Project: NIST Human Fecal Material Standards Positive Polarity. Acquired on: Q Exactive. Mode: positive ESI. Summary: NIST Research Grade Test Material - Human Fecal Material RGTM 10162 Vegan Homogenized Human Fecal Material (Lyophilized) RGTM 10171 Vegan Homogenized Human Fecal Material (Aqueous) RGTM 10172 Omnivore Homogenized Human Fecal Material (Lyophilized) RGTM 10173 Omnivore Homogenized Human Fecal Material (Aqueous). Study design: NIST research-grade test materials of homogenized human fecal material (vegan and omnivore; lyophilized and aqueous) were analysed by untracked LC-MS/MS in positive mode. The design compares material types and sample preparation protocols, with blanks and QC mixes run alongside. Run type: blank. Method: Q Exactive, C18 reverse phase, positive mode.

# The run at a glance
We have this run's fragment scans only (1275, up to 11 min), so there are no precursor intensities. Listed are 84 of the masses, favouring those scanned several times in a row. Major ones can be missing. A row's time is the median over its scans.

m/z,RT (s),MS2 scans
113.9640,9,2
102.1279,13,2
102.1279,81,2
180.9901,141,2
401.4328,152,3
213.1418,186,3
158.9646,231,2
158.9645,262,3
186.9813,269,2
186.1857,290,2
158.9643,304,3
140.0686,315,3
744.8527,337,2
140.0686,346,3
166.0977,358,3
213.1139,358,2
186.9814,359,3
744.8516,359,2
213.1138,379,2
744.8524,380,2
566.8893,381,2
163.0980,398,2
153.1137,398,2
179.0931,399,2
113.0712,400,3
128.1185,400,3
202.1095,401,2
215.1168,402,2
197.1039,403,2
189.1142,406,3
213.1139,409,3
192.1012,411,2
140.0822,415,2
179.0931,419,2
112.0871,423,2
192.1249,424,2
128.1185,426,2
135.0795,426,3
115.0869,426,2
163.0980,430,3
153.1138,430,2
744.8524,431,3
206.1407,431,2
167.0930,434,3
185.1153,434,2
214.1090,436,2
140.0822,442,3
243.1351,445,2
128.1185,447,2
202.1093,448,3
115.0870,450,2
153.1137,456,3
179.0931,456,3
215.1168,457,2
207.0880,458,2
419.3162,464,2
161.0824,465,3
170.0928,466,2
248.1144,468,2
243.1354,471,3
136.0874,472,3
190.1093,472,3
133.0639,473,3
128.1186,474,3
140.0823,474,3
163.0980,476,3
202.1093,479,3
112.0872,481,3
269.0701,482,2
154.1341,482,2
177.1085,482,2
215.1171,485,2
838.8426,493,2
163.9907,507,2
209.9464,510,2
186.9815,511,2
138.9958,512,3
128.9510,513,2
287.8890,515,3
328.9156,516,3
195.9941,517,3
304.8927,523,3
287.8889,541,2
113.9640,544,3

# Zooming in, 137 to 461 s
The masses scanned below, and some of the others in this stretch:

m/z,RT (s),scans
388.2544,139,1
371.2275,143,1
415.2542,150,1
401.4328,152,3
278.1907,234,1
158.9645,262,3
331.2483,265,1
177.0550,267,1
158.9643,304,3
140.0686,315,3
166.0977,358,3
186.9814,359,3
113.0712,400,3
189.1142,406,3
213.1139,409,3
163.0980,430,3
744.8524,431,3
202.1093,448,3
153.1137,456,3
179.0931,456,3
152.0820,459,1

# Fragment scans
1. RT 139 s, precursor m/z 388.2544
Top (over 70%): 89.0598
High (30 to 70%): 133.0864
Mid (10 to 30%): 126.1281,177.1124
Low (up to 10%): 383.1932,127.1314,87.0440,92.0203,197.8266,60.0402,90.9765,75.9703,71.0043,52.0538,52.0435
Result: Composition C16H38NO9+; not identified further.
Peak formulas, by exact mass:
- 87.0440 = C4H7O2+
- 89.0598 = C4H9O2+
- 133.0864 = C6H13O3+
- 177.1124 = C8H17O4+

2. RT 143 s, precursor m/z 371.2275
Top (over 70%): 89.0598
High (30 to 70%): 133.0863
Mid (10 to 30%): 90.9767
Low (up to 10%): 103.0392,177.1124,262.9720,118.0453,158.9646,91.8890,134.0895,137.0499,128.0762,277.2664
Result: Likely Octaethylene glycol, OCCOCCOCCOCCOCCOCCOCCOCCO (C16H34O9, [M+H]+). A better scan would help confirm this.
Peak formulas, by exact mass:
- 89.0598 = C4H9O2+ (piece *CCOCCO)
- 103.0392 = C4H7O3+
- 133.0863 = C6H13O3+ (piece *CCOCCOCCO)
- 177.1124 = C8H17O4+ (piece *CCOCCOCCOCCO)
Structure candidates for C16H34O9 [M+H]+, most likely first:
- Octaethylene glycol, OCCOCCOCCOCCOCCOCCOCCOCCO: 0.75
- not listed: 0.25

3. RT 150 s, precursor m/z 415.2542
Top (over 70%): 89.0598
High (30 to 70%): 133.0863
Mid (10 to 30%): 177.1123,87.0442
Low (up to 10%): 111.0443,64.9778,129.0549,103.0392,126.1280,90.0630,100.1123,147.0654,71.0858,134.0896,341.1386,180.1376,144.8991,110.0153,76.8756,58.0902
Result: Best structure, with high confidence: Nonaethylene glycol, OCCOCCOCCOCCOCCOCCOCCOCCOCCO (C18H38O10, [M+H]+).
Peak formulas, by exact mass:
- 71.0858 = C5H11+
- 87.0442 = C4H7O2+
- 89.0598 = C4H9O2+ (piece *CCOCCO)
- 103.0392 = C4H7O3+
- 111.0443 = C6H7O2+
- 129.0549 = C6H9O3+
- 133.0863 = C6H13O3+ (piece *CCOCCOCCO)
- 147.0654 = C6H11O4+
- 177.1123 = C8H17O4+ (piece *CCOCCOCCOCCO)
Structure candidates for C18H38O10 [M+H]+, most likely first:
- Nonaethylene glycol, OCCOCCOCCOCCOCCOCCOCCOCCOCCO: 0.92
- not listed: 0.08

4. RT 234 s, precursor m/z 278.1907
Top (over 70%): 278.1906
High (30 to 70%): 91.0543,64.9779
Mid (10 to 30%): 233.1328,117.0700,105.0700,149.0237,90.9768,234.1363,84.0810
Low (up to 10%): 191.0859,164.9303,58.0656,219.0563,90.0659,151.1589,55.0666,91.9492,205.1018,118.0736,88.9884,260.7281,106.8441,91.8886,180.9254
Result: Composition C20H24N+; not identified further. Likely class: Dibenzocycloheptenes.
Peak formulas, by exact mass:
- 58.0656 = C3H8N+
- 84.0810 = C5H10N+
- 91.0543 = C7H7+
- 105.0700 = C8H9+
- 117.0700 = C9H9+
- 191.0859 = C15H11+ (loss of C5H13N)
- 205.1018 = C16H13+ (loss of C4H11N)
- 233.1328 = C18H17+ (loss of C2H7N)
- 278.1906 = precursor

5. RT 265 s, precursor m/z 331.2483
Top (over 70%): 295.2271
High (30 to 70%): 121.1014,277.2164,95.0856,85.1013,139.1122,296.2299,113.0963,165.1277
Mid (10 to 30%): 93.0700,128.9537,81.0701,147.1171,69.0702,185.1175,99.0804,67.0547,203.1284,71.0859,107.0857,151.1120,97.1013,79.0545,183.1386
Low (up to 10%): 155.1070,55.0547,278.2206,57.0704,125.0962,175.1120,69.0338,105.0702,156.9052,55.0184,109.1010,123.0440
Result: Ion C18H35O5+, likely [M+H]+ of C18H34O5; structure open.
Peak formulas, by exact mass:
- 55.0184 = C3H3O+
- 55.0547 = C4H7+
- 57.0704 = C4H9+
- 67.0547 = C5H7+
- 69.0338 = C4H5O+
- 69.0702 = C5H9+
- 71.0859 = C5H11+
- 79.0545 = C6H7+
- 81.0701 = C6H9+
- 85.1013 = C6H13+
- 93.0700 = C7H9+
- 95.0856 = C7H11+
- 97.1013 = C7H13+
- 99.0804 = C6H11O+
- 105.0702 = C8H9+
- 107.0857 = C8H11+
- 109.1010 = C8H13+
- 113.0963 = C7H13O+
- 121.1014 = C9H13+
- 123.0440 = C7H7O2+
- 125.0962 = C8H13O+
- 139.1122 = C9H15O+
- 147.1171 = C11H15+
- 151.1120 = C10H15O+
- 155.1070 = C9H15O2+
- 165.1277 = C11H17O+
- 175.1120 = C12H15O+
- 183.1386 = C11H19O2+
- 185.1175 = C10H17O3+
- 203.1284 = C10H19O4+
- 277.2164 = C18H29O2+ (loss of 3 H2O)
- 295.2271 = C18H31O3+ (loss of 2 H2O)

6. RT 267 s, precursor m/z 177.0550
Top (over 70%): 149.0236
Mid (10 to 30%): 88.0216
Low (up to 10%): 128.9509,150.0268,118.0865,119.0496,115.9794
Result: Composition C10H9O3+; not identified further. May be an in-source fragment.
Peak formulas, by exact mass:
- 119.0496 = C8H7O+ (loss of C2H2O2)
- 149.0236 = C8H5O3+ (loss of C2H4)

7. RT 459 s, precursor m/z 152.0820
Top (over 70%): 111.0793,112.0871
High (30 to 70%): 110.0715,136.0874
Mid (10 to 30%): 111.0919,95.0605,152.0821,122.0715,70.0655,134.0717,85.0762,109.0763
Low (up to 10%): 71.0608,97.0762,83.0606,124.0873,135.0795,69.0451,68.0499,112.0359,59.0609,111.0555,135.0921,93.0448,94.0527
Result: Composition C7H10N3O+; not identified further.
Peak formulas, by exact mass:
- 59.0609 = C2H7N2+ (loss of C5H3NO)
- 68.0499 = C4H6N+ (loss of C3H4N2O)
- 69.0451 = C3H5N2+ (loss of C4H5NO)
- 70.0655 = C4H8N+ (loss of C3H2N2O)
- 71.0608 = C3H7N2+ (loss of C4H3NO)
- 83.0606 = C4H7N2+ (loss of C3H3NO)
- 85.0762 = C4H9N2+ (loss of C3HNO)
- 95.0605 = C5H7N2+ (loss of C2H3NO)
- 97.0762 = C5H9N2+ (loss of C2HNO)
- 109.0763 = C6H9N2+ (loss of HNCO)
- 110.0715 = C5H8N3+ (loss of C2H2O)
- 111.0555 = C5H7N2O+ (loss of C2H3N)
- 122.0715 = C6H8N3+ (loss of CH2O)
- 124.0873 = C6H10N3+ (loss of CO)
- 134.0717 = C7H8N3+ (loss of H2O)
- 152.0821 = precursor

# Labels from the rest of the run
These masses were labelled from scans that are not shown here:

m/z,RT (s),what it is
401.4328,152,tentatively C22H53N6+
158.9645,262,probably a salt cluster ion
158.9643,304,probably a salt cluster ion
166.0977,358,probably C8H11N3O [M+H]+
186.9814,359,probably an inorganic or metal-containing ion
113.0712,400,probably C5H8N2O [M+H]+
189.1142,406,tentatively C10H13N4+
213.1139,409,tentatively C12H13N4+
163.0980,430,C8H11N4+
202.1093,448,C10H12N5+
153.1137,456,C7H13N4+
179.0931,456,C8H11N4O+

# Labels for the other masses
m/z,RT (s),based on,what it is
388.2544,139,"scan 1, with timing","probably [M+NH4]+ of the molecule that gives 371.2275 (likely Octaethylene glycol), usually a lab contaminant"
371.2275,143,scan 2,"likely Octaethylene glycol, C16H34O9 [M+H]+, usually a lab contaminant"
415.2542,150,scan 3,"Nonaethylene glycol, C18H38O10 [M+H]+, usually a lab contaminant"
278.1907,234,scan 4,C20H24N+
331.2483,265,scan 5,probably C18H34O5 [M+H]+
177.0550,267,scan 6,probably C10H9O3+
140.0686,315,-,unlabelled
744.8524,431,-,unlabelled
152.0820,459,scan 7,C7H10N3O+

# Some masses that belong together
- At 143 s, 2 masses probably come from one molecule, likely Octaethylene glycol (C16H34O9), usually a lab contaminant: 371.2275 [M+H]+ and 388.2544 [M+NH4]+.